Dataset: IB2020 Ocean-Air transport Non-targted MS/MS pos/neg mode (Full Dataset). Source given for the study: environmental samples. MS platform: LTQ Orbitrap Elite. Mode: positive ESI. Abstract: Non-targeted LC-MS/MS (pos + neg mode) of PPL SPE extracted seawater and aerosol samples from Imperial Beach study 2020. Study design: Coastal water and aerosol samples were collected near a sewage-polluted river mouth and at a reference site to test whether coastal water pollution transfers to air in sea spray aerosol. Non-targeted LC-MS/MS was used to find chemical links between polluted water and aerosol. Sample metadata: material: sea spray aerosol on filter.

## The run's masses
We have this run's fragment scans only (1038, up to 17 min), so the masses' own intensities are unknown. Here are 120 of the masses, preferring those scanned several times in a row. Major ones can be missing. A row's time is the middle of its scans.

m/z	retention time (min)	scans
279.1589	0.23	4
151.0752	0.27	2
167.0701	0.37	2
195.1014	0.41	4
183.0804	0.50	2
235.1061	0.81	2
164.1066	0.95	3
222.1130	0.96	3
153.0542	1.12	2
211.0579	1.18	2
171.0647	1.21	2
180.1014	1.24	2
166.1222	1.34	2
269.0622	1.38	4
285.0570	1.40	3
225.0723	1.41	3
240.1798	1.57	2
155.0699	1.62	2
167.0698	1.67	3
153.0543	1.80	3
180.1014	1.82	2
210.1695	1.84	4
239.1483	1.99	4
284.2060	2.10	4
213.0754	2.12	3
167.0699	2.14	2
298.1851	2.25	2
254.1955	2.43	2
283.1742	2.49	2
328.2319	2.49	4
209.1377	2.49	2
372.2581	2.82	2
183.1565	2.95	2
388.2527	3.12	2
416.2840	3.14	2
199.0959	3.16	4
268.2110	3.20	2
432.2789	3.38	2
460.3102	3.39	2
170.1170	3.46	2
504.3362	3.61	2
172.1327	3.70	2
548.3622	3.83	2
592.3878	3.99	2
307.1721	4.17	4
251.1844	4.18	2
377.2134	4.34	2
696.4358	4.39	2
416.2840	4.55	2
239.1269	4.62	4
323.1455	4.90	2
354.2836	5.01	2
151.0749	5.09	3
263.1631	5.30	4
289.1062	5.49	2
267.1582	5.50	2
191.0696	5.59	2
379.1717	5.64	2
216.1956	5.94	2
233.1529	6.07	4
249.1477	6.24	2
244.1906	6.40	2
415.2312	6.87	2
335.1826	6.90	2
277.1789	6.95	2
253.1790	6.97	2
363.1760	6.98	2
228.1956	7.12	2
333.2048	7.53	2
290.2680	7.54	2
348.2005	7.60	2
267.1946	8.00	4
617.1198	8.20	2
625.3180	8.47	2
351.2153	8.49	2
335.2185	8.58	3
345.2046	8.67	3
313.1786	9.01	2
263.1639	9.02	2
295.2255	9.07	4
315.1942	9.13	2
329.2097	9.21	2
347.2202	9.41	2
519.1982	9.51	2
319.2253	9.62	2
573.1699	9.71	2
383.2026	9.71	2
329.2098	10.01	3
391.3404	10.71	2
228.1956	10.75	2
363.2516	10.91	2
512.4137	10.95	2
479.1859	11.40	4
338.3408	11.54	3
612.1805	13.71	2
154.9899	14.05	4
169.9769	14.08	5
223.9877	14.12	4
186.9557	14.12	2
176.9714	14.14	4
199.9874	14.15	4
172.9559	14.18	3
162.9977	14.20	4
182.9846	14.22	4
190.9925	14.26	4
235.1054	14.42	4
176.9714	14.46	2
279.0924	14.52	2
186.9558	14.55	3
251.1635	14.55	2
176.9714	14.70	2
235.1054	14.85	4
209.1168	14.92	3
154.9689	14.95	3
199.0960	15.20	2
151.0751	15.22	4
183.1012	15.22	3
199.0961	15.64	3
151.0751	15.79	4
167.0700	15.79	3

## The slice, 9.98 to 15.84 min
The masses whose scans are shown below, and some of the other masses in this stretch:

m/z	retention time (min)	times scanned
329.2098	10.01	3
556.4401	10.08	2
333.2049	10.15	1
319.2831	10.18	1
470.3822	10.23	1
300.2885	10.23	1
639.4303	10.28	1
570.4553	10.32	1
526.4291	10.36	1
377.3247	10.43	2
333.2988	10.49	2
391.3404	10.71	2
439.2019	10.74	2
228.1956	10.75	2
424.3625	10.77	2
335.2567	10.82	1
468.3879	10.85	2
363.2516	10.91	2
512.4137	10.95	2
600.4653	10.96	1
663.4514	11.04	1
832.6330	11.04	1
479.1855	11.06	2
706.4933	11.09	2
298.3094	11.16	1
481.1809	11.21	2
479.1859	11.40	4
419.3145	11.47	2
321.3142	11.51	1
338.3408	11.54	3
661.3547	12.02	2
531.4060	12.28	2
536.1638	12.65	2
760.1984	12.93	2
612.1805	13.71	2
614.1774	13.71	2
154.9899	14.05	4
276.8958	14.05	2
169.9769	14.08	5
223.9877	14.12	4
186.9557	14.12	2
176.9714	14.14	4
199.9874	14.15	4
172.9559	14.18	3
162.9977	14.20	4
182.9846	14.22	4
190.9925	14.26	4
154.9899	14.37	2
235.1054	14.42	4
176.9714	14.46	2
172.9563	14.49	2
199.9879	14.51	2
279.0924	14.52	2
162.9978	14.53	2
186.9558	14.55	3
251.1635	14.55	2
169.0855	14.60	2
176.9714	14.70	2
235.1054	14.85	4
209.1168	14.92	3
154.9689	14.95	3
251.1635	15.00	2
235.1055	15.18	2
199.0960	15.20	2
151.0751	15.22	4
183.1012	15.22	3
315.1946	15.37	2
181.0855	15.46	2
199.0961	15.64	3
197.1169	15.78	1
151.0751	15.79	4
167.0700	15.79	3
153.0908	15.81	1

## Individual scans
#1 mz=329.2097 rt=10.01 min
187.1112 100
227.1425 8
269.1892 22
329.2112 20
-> Ion formula C21H29O3+; adduct and structure open. (p = 1.00).
Peak assignments:
  329.2112 C21H29O3+ (precursor)
  269.1892 C19H25O+ loss of C2H4O2
  227.1425 C16H19O+ loss of C5H10O2
  187.1112 C13H15O+ loss of C8H14O2

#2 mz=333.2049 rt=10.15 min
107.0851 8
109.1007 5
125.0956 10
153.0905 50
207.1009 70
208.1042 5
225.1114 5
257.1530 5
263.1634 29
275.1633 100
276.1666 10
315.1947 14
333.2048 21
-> Ion formula C20H29O4+; adduct and structure open. (p = 1.00).
Peak assignments:
  333.2048 C20H29O4+ (precursor)
  315.1947 C20H27O3+ loss of H2O
  275.1633 C17H23O3+ loss of C3H6O
  263.1634 C16H23O3+ loss of C4H6O
  257.1530 C17H21O2+ loss of C3H8O2
  225.1114 C12H17O4+ loss of C8H12
  207.1009 C12H15O3+ loss of C8H14O
  153.0905 C9H13O2+ loss of C11H16O2
  125.0956 C8H13O+
  109.1007 C8H13+
  107.0851 C8H11+

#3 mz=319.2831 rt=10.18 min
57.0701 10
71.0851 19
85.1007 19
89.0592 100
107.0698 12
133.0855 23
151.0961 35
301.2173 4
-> [M+H]+ of Triethylene Glycol Monododecyl Ether (C18H38O4); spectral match. CCCCCCCCCCCCOCCOCCOCCO Chain, branch and double-bond positions are not determined.
Peak assignments:
  151.0961 C6H15O4+ loss of C12H24
  107.0698 C4H11O3+
  85.1007 C6H13+
  71.0851 C5H11+
  57.0701 C4H9+

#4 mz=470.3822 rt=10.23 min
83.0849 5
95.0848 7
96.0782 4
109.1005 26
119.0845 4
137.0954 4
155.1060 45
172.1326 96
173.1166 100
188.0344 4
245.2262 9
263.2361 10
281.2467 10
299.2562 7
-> Ion formula C27H52NO5+; adduct and structure open. (p = 0.94).
Peak assignments:
  299.2562 C18H35O3+ loss of C9H17NO2
  281.2467 C18H33O2+ loss of C9H19NO3
  263.2361 C18H31O+
  245.2262 C18H29+
  173.1166 C9H17O3+
  172.1326 C9H18NO2+
  155.1060 C9H15O2+
  137.0954 C9H13O+
  119.0845 C9H11+
  109.1005 C8H13+
  95.0848 C7H11+
  83.0849 C6H11+

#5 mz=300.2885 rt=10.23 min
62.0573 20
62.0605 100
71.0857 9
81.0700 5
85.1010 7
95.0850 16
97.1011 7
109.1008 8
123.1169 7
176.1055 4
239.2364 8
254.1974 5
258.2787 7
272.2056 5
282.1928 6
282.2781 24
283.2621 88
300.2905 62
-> Lipid: NAE 16:0 (C18H37NO2, [M+H]+).
Peak assignments:
  300.2905 C18H38NO2+ (precursor)
  283.2621 C18H35O2+ loss of NH3
  282.2781 C18H36NO+ loss of H2O
  258.2787 C16H36NO+ loss of C2H2O
  239.2364 C16H31O+ loss of C2H7NO
  123.1169 C9H15+
  109.1008 C8H13+
  97.1011 C7H13+
  95.0850 C7H11+
  85.1010 C6H13+
  81.0700 C6H9+
  71.0857 C5H11+
  62.0605 C2H8NO+

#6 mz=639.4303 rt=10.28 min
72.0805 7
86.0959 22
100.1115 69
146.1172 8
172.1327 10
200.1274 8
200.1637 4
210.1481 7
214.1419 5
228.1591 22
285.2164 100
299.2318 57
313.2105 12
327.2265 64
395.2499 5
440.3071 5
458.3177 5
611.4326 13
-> Ion C33H59N4O8+, likely [M+H]+ of C33H58N4O8; structure open. (p = 0.97).
Peak assignments:
  327.2265 C17H31N2O4+
  313.2105 C16H29N2O4+
  299.2318 C16H31N2O3+
  285.2164 C15H29N2O3+
  228.1591 C12H22NO3+
  210.1481 C12H20NO2+
  200.1637 C11H22NO2+
  200.1274 C10H18NO3+
  172.1327 C9H18NO2+
  146.1172 C7H16NO2+
  100.1115 C6H14N+
  86.0959 C5H12N+
  72.0805 C4H10N+

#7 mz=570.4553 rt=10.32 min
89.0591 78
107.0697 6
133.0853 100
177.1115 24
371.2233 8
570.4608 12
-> Ion C29H64NO9+, likely [M+NH4]+ of C29H60O9; structure open. (p = 0.95).
Structure candidates for C29H60O9 [M+NH4]+, most likely first:
  0.26 CCCCCCCCCCCC(C)OCCOCCOCCOCCOCCOCCOCCOCCO
  0.14 CCCCCCCCCCCCCOCCOCCOCCOCCOCCOCCOCCOCCO
  0.04 CCCCCCCCCCC(CC)OCCOCCOCCOCCOCCOCCOCCOCCO (in silico)
  0.03 CCCCCCC(CCCCCC)OCCOCCOCCOCCOCCOCCOCCOCCO (in silico)
  0.53 other
Peak assignments:
  570.4608 C29H64NO9+ (precursor)
  177.1115 C8H17O4+
  133.0853 C6H13O3+
  107.0697 C4H11O3+
  89.0591 C4H9O2+

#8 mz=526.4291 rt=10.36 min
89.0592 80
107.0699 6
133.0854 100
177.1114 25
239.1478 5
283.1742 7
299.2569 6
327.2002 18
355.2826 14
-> Ion C27H60NO8+, likely [M+NH4]+ of C27H56O8; structure open. (p = 0.97). Class: Organooxygen compounds.
Structure candidates for C27H56O8 [M+NH4]+, most likely first:
  0.19 CCCCCCCCCCCCCOCCOCCOCCOCCOCCOCCOCCO
  0.10 CCCCCCCCCCCC(C)OCCOCCOCCOCCOCCOCCOCCO (in silico)
  0.71 other
Peak assignments:
  327.2002 C14H31O8+ loss of C13H29N
  283.1742 C12H27O7+
  239.1478 C10H23O6+
  107.0699 C4H11O3+

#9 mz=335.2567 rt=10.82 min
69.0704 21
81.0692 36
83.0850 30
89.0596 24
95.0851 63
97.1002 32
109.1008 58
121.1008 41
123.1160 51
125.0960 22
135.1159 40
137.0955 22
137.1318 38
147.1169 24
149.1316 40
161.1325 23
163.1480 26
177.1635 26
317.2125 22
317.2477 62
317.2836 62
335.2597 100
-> Ion formula C21H35O3+; adduct and structure open. (p = 1.00).
Peak assignments:
  335.2597 C21H35O3+ (precursor)
  177.1635 C13H21+ loss of C8H14O3
  163.1480 C12H19+ loss of C9H16O3
  161.1325 C12H17+ loss of C9H18O3
  149.1316 C11H17+ loss of C10H18O3
  147.1169 C11H15+ loss of C10H20O3
  137.1318 C10H17+ loss of C11H18O3
  137.0955 C9H13O+ loss of C12H22O2
  135.1159 C10H15+
  125.0960 C8H13O+
  123.1160 C9H15+
  121.1008 C9H13+
  109.1008 C8H13+
  97.1002 C7H13+
  95.0851 C7H11+
  83.0850 C6H11+
  81.0692 C6H9+
  69.0704 C5H9+

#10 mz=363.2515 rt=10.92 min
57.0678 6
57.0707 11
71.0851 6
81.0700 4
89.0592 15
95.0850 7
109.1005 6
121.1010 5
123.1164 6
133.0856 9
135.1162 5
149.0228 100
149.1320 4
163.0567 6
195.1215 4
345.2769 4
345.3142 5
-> Ion C22H35O4+, likely [M+H]+ of C22H34O4; structure open. (p = 0.92). Class: Benzene and substituted derivatives.
Structure candidates for C22H34O4 [M+H]+, most likely first:
  0.20 Diisoheptyl phthalate, CC(C)CCCCOC(=O)c1ccccc1C(=O)OCCCCC(C)C
  0.20 Diheptyl phthalate, CCCCCCCOC(=O)c1ccccc1C(=O)OCCCCCCC
  0.05 bis(2,4-dimethylpentan-3-yl) benzene-1,2-dicarboxylate, CC(C)C(OC(=O)c1ccccc1C(=O)OC(C(C)C)C(C)C)C(C)C
  0.55 other
Peak assignments:
  149.1320 C11H17+
  149.0228 C8H5O3+
  135.1162 C10H15+
  123.1164 C9H15+
  121.1010 C9H13+
  109.1005 C8H13+
  95.0850 C7H11+
  81.0700 C6H9+
  71.0851 C5H11+

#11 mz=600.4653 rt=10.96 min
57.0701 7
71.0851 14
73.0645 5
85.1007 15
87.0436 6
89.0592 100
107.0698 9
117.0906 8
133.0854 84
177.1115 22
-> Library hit: Polidocanol; C30H62O10; [M+NH4]+; CCCCCCCCCCCCOCCOCCOCCOCCOCCOCCOCCOCCOCCO. Chain, branch and double-bond positions are not determined.
Peak assignments:
  177.1115 C8H17O4+
  133.0854 C6H13O3+
  117.0906 C6H13O2+
  107.0698 C4H11O3+
  89.0592 C4H9O2+
  87.0436 C4H7O2+
  85.1007 C6H13+
  73.0645 C4H9O+
  71.0851 C5H11+
  57.0701 C4H9+

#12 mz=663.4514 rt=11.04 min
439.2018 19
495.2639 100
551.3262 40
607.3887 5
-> Neutral formula C42H63O4P ([M+H]+); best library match Tris(2,4-di-tert-butylphenyl)phosphate, SMILES CC(C)(C)c1ccc(OP(=O)(Oc2ccc(C(C)(C)C)cc2C(C)(C)C)Oc2ccc(C(C)(C)C)cc2C(C)(C)C)c(C(C)(C)C)c1.
Peak assignments:
  607.3887 C38H56O4P+ loss of C4H8
  551.3262 C34H48O4P+ loss of C8H16
  495.2639 C30H40O4P+ loss of C12H24
  439.2018 C26H32O4P+

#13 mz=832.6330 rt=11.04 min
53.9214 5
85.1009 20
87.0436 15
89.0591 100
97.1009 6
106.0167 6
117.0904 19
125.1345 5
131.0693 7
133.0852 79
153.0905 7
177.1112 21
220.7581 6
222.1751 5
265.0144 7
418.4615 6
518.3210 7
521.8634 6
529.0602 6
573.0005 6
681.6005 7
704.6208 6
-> Ion C42H90NO14+, likely [M+NH4]+ of C42H86O14; structure open. (p = 0.92). Class: Organooxygen compounds.
Peak assignments:
  177.1112 C8H17O4+
  153.0905 C9H13O2+
  133.0852 C6H13O3+
  131.0693 C6H11O3+
  117.0904 C6H13O2+
  97.1009 C7H13+
  89.0591 C4H9O2+
  87.0436 C4H7O2+
  85.1009 C6H13+

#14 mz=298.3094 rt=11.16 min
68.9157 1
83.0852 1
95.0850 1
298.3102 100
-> Ion formula C19H40NO+; adduct and structure open. (p = 0.95).
Peak assignments:
  298.3102 C19H40NO+ (precursor)
  95.0850 C7H11+
  83.0852 C6H11+

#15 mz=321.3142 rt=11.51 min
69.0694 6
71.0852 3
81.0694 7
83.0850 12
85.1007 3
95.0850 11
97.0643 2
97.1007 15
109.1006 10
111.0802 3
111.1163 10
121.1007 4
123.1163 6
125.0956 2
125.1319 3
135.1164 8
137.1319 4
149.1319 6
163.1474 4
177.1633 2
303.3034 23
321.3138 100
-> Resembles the [M+H-H2O]+ spectrum of FA 18:1 (m/z 265.2526); the precursor differs by +C4H8. That gives C22H41O+. Most simply C4H8 more (longer chain), position undetermined. The scaffold is a hypothesis.
Peak assignments:
  321.3138 C22H41O+ (precursor)
  303.3034 C22H39+ loss of H2O
  177.1633 C13H21+ loss of C9H20O
  163.1474 C12H19+ loss of C10H22O
  149.1319 C11H17+ loss of C11H24O
  137.1319 C10H17+ loss of C12H24O
  135.1164 C10H15+ loss of C12H26O
  125.1319 C9H17+ loss of C13H24O
  125.0956 C8H13O+ loss of C14H28
  123.1163 C9H15+ loss of C13H26O
  121.1007 C9H13+
  111.1163 C8H15+
  111.0802 C7H11O+
  109.1006 C8H13+
  97.1007 C7H13+
  97.0643 C6H9O+
  95.0850 C7H11+
  85.1007 C6H13+
  83.0850 C6H11+
  81.0694 C6H9+
  71.0852 C5H11+
  69.0694 C5H9+

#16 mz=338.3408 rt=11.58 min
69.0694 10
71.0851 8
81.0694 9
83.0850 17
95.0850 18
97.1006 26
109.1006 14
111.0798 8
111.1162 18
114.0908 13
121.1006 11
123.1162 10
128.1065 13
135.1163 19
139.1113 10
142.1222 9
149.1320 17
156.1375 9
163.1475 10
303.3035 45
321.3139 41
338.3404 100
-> C22H43NO, seen as [M+H]+: FA 22:1 amide.
Peak assignments:
  338.3404 C22H44NO+ (precursor)
  321.3139 C22H41O+ loss of NH3
  303.3035 C22H39+ loss of H2O + NH3
  163.1475 C12H19+
  156.1375 C9H18NO+ loss of C13H26
  149.1320 C11H17+
  142.1222 C8H16NO+ loss of C14H28
  139.1113 C9H15O+ loss of C13H29N
  135.1163 C10H15+
  128.1065 C7H14NO+
  123.1162 C9H15+
  121.1006 C9H13+
  114.0908 C6H12NO+
  111.1162 C8H15+
  111.0798 C7H11O+
  109.1006 C8H13+
  97.1006 C7H13+
  95.0850 C7H11+
  83.0850 C6H11+
  81.0694 C6H9+

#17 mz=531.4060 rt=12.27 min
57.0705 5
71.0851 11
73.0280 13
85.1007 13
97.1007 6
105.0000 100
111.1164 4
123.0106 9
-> [M+H]+ of C30H58O5S; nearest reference CCCCCCCCCCCCOC(=O)CCSCCC(=O)OCCCCCCC(O)CCCCC, or a close isomer. Chain isomers are possible.
Peak assignments:
  123.0106 C3H7O3S+
  111.1164 C8H15+
  105.0000 C3H5O2S+
  97.1007 C7H13+
  85.1007 C6H13+
  73.0280 C3H5O2+
  71.0851 C5H11+

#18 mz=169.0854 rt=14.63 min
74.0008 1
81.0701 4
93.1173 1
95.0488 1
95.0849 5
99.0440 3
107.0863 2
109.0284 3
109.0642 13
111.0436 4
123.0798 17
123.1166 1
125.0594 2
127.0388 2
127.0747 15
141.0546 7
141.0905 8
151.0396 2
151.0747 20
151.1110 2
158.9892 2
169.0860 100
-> Ion formula C9H13O3+; adduct and structure open. (p = 1.00).
Peak assignments:
  169.0860 C9H13O3+ (precursor)
  151.0747 C9H11O2+ loss of H2O
  141.0905 C8H13O2+ loss of CO
  141.0546 C7H9O3+ loss of C2H4
  127.0747 C7H11O2+ loss of C2H2O
  127.0388 C6H7O3+ loss of C3H6
  125.0594 C7H9O2+ loss of C2H4O
  123.0798 C8H11O+ loss of CH2O2
  111.0436 C6H7O2+ loss of C3H6O
  109.0642 C7H9O+ loss of C2H4O2
  109.0284 C6H5O2+ loss of C3H8O
  99.0440 C5H7O2+ loss of C4H6O
  95.0849 C7H11+ loss of C2H2O3
  95.0488 C6H7O+ loss of C3H6O2
  81.0701 C6H9+ loss of C3H4O3

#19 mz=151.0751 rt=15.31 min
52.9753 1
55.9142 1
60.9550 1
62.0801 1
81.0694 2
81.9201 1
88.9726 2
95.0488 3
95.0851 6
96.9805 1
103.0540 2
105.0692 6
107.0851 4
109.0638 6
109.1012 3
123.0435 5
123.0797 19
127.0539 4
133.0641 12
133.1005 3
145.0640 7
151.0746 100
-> Ion formula C9H11O2+; adduct and structure open. (p = 1.00).
Peak assignments:
  151.0746 C9H11O2+ (precursor)
  133.0641 C9H9O+ loss of H2O
  123.0797 C8H11O+ loss of CO
  123.0435 C7H7O2+ loss of C2H4
  109.0638 C7H9O+ loss of C2H2O
  107.0851 C8H11+ loss of CO2
  105.0692 C8H9+ loss of CH2O2
  103.0540 C8H7+ loss of CH4O2
  95.0851 C7H11+ loss of C2O2
  95.0488 C6H7O+ loss of C3H4O
  81.0694 C6H9+ loss of C3H2O2

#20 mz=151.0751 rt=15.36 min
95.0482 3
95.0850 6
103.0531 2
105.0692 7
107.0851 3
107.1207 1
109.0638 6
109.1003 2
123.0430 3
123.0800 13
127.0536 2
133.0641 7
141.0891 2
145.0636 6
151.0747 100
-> Ion formula C9H11O2+; adduct and structure open. (p = 1.00).
Peak assignments:
  151.0747 C9H11O2+ (precursor)
  133.0641 C9H9O+ loss of H2O
  123.0800 C8H11O+ loss of CO
  123.0430 C7H7O2+ loss of C2H4
  109.0638 C7H9O+ loss of C2H2O
  107.0851 C8H11+ loss of CO2
  105.0692 C8H9+ loss of CH2O2
  103.0531 C8H7+ loss of CH4O2
  95.0850 C7H11+ loss of C2O2
  95.0482 C6H7O+ loss of C3H4O

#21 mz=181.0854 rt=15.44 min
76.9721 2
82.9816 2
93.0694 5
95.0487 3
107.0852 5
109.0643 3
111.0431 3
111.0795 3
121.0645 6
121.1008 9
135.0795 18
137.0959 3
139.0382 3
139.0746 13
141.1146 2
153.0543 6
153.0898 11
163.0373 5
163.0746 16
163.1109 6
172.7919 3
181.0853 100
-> Ion C10H13O3+, likely [M+H]+ of C10H12O3; structure open. (p = 0.83).
Peak assignments:
  181.0853 C10H13O3+ (precursor)
  163.0746 C10H11O2+ loss of H2O
  153.0898 C9H13O2+ loss of CO
  153.0543 C8H9O3+ loss of C2H4
  139.0746 C8H11O2+ loss of C2H2O
  139.0382 C7H7O3+ loss of C3H6
  137.0959 C9H13O+ loss of CO2
  135.0795 C9H11O+ loss of CH2O2
  121.0645 C8H9O+ loss of C2H4O2
  111.0795 C7H11O+ loss of C3H2O2
  111.0431 C6H7O2+ loss of C4H6O
  109.0643 C7H9O+ loss of C3H4O2
  107.0852 C8H11+ loss of C2H2O3
  95.0487 C6H7O+ loss of C4H6O2
  93.0694 C7H9+ loss of C3H4O3

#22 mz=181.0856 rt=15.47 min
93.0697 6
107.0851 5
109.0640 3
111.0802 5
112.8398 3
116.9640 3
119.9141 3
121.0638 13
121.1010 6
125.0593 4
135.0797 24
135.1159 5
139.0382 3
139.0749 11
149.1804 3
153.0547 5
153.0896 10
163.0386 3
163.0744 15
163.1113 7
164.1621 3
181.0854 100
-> Ion C10H13O3+, likely [M+H]+ of C10H12O3; structure open. (p = 0.84).
Peak assignments:
  181.0854 C10H13O3+ (precursor)
  163.0744 C10H11O2+ loss of H2O
  153.0896 C9H13O2+ loss of CO
  153.0547 C8H9O3+ loss of C2H4
  139.0749 C8H11O2+ loss of C2H2O
  139.0382 C7H7O3+ loss of C3H6
  135.0797 C9H11O+ loss of CH2O2
  125.0593 C7H9O2+ loss of C3H4O
  121.0638 C8H9O+ loss of C2H4O2
  111.0802 C7H11O+ loss of C3H2O2
  109.0640 C7H9O+ loss of C3H4O2
  107.0851 C8H11+ loss of C2H2O3
  93.0697 C7H9+ loss of C3H4O3

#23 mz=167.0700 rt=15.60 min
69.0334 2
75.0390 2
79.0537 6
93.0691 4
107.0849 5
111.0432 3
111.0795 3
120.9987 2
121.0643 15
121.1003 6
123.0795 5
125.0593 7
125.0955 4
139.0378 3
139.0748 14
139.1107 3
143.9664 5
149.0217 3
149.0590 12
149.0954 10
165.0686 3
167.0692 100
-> Ion C9H11O3+, likely [M+H]+ of C9H10O3; structure open. (p = 0.78).
Peak assignments:
  167.0692 C9H11O3+ (precursor)
  149.0590 C9H9O2+ loss of H2O
  139.0748 C8H11O2+ loss of CO
  139.0378 C7H7O3+ loss of C2H4
  125.0593 C7H9O2+ loss of C2H2O
  123.0795 C8H11O+ loss of CO2
  121.0643 C8H9O+ loss of CH2O2
  111.0795 C7H11O+ loss of C2O2
  111.0432 C6H7O2+ loss of C3H4O
  93.0691 C7H9+ loss of C2H2O3
  79.0537 C6H7+ loss of C3H4O3
  69.0334 C4H5O+ loss of C5H6O2

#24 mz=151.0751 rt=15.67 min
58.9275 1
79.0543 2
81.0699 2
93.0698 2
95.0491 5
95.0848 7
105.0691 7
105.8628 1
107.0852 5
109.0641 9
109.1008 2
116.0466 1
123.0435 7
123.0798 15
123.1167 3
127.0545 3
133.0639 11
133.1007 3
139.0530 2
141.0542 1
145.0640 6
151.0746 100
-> Ion formula C9H11O2+; adduct and structure open. (p = 1.00).
Peak assignments:
  151.0746 C9H11O2+ (precursor)
  133.0639 C9H9O+ loss of H2O
  123.0798 C8H11O+ loss of CO
  123.0435 C7H7O2+ loss of C2H4
  109.0641 C7H9O+ loss of C2H2O
  107.0852 C8H11+ loss of CO2
  105.0691 C8H9+ loss of CH2O2
  95.0848 C7H11+ loss of C2O2
  95.0491 C6H7O+ loss of C3H4O
  93.0698 C7H9+ loss of C2H2O2
  81.0699 C6H9+ loss of C3H2O2
  79.0543 C6H7+ loss of C3H4O2

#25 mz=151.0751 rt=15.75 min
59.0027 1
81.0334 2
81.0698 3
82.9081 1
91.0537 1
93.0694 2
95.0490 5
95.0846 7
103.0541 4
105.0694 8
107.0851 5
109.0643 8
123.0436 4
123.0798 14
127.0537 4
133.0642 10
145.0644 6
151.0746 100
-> Ion formula C9H11O2+; adduct and structure open. Possibly formed in the source. (p = 1.00).
Peak assignments:
  151.0746 C9H11O2+ (precursor)
  133.0642 C9H9O+ loss of H2O
  123.0798 C8H11O+ loss of CO
  123.0436 C7H7O2+ loss of C2H4
  109.0643 C7H9O+ loss of C2H2O
  107.0851 C8H11+ loss of CO2
  105.0694 C8H9+ loss of CH2O2
  103.0541 C8H7+ loss of CH4O2
  95.0846 C7H11+ loss of C2O2
  95.0490 C6H7O+ loss of C3H4O
  93.0694 C7H9+ loss of C2H2O2
  91.0537 C7H7+ loss of C2H4O2
  81.0698 C6H9+ loss of C3H2O2
  81.0334 C5H5O+ loss of C4H6O

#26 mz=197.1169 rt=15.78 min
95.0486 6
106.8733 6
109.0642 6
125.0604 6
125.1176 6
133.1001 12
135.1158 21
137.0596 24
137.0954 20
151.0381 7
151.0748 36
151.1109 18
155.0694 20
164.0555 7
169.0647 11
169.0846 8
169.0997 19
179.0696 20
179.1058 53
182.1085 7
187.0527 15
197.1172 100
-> Ion formula C11H17O3+; adduct and structure open. (p = 1.00).
Peak assignments:
  197.1172 C11H17O3+ (precursor)
  179.1058 C11H15O2+ loss of H2O
  169.0846 C9H13O3+ loss of C2H4
  155.0694 C8H11O3+ loss of C3H6
  151.1109 C10H15O+ loss of CH2O2
  151.0748 C9H11O2+ loss of C2H6O
  137.0954 C9H13O+ loss of C2H4O2
  137.0596 C8H9O2+ loss of C3H8O
  135.1158 C10H15+ loss of CH2O3
  133.1001 C10H13+ loss of CH2O2 + H2O
  109.0642 C7H9O+ loss of C4H8O2
  95.0486 C6H7O+ loss of C5H10O2

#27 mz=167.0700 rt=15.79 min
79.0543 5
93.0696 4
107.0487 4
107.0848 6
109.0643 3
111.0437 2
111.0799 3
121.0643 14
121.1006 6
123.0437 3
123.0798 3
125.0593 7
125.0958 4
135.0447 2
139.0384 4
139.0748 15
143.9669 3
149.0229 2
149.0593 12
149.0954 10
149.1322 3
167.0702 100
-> Level 3: related to the [M+H-H2O]+ ion of 3,4-dihydroxyphenylglycol, OCC(O)c1ccc(O)c(O)c1, with +CH2 (+14.0157 Da). Ion formula C9H11O3+. The formula is firmer than the structure.
Peak assignments:
  167.0702 C9H11O3+ (precursor)
  149.0593 C9H9O2+ loss of H2O
  139.0748 C8H11O2+ loss of CO
  139.0384 C7H7O3+ loss of C2H4
  125.0593 C7H9O2+ loss of C2H2O
  123.0437 C7H7O2+ loss of C2H4O
  121.0643 C8H9O+ loss of CH2O2
  111.0799 C7H11O+ loss of C2O2
  111.0437 C6H7O2+ loss of C3H4O
  109.0643 C7H9O+ loss of C2H2O2
  107.0487 C7H7O+ loss of C2H4O2
  93.0696 C7H9+ loss of C2H2O3
  79.0543 C6H7+ loss of C3H4O3

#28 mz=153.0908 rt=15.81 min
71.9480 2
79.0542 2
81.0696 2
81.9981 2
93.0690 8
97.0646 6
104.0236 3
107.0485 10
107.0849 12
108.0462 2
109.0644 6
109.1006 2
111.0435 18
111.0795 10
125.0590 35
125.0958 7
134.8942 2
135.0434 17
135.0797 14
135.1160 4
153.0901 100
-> Ion formula C9H13O2+; adduct and structure open. (p = 1.00).
Peak assignments:
  153.0901 C9H13O2+ (precursor)
  135.0797 C9H11O+ loss of H2O
  125.0958 C8H13O+ loss of CO
  125.0590 C7H9O2+ loss of C2H4
  111.0795 C7H11O+ loss of C2H2O
  111.0435 C6H7O2+ loss of C3H6
  109.1006 C8H13+ loss of CO2
  109.0644 C7H9O+ loss of C2H4O
  107.0849 C8H11+ loss of CH2O2
  107.0485 C7H7O+ loss of C2H6O
  97.0646 C6H9O+ loss of C3H4O
  93.0690 C7H9+ loss of C2H4O2
  81.0696 C6H9+ loss of C3H4O2
  79.0542 C6H7+ loss of C3H6O2

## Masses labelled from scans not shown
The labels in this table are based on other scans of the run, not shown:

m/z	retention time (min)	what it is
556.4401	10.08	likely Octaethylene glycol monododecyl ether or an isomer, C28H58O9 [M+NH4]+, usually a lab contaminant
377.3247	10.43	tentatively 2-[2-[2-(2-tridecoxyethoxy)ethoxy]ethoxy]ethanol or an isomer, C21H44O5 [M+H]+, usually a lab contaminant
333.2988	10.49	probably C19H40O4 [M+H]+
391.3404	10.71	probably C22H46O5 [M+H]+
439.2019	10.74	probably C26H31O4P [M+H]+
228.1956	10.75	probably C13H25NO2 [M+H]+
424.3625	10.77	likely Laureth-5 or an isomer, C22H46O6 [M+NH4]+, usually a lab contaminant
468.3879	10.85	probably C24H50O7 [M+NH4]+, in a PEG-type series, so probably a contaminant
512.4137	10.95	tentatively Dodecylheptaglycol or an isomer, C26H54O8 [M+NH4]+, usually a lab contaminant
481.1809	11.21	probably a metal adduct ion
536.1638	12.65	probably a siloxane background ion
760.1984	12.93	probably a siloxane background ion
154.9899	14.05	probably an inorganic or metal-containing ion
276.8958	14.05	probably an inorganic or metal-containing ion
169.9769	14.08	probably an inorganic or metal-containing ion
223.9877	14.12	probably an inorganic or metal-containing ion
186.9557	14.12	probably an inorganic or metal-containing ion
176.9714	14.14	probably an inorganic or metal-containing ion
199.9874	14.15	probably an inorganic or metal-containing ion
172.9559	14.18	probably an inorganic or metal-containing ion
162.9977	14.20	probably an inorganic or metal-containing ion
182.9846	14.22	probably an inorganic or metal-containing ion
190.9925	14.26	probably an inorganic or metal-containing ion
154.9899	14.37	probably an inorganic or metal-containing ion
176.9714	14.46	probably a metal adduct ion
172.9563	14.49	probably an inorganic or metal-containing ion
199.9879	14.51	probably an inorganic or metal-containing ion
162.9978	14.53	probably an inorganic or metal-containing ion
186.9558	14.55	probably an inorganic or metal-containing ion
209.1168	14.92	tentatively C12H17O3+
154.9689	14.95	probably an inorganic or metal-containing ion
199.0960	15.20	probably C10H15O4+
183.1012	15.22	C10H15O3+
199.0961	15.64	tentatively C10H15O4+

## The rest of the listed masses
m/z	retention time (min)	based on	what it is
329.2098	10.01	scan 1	C21H29O3+
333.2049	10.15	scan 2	C20H29O4+
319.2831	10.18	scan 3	putatively Triethylene Glycol Monododecyl Ether or an isomer, C18H38O4 [M+H]+, usually a lab contaminant
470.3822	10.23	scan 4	C27H52NO5+
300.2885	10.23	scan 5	NAE 16:0, C18H37NO2 [M+H]+
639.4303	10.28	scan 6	probably C33H58N4O8 [M+H]+
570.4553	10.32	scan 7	probably C29H60O9 [M+NH4]+
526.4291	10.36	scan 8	probably C27H56O8 [M+NH4]+
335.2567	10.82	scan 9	C21H35O3+
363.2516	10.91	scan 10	probably C22H34O4 [M+H]+
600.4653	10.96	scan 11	putatively Polidocanol or an isomer, C30H62O10 [M+NH4]+, usually a lab contaminant
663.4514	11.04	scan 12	putatively Tris(2,4-di-tert-butylphenyl)phosphate, C42H63O4P [M+H]+, usually a lab contaminant
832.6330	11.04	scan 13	probably C42H86O14 [M+NH4]+
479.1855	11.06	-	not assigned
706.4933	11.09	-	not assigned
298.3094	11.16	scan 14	C19H40NO+
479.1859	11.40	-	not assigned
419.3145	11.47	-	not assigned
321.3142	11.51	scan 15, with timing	probably [M+H-NH3]+ of the molecule that gives 338.3408 (putatively FA 22:1 amide), usually a lab contaminant
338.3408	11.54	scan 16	putatively FA 22:1 amide, C22H43NO [M+H]+, usually a lab contaminant
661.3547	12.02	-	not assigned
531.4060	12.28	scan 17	tentatively CCCCCCCCCCCCOC(=O)CCSCCC(=O)OCCCCCCC(O)CCCCC or an isomer, C30H58O5S [M+H]+, usually a lab contaminant
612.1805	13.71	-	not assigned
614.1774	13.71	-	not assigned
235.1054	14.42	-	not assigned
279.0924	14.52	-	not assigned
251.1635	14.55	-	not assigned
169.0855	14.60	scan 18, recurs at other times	C9H13O3+ (perhaps background, or a peak's tail)
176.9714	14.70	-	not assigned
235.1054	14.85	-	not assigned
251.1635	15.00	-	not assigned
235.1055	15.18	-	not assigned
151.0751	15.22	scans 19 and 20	C9H11O2+
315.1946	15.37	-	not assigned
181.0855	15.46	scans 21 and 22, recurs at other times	probably C10H12O3 [M+H]+ (perhaps background, or a peak's tail)
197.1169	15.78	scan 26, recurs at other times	C11H17O3+ (perhaps background, or a peak's tail)
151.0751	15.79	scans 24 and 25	C9H11O2+
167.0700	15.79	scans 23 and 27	probably C9H10O3 [M+H]+
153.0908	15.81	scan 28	C9H13O2+

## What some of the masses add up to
- At 11.54 min, 2 masses probably come from one molecule, putatively FA 22:1 amide (C22H43NO), usually a lab contaminant: 338.3408 [M+H]+ and 321.3142 [M+H-NH3]+.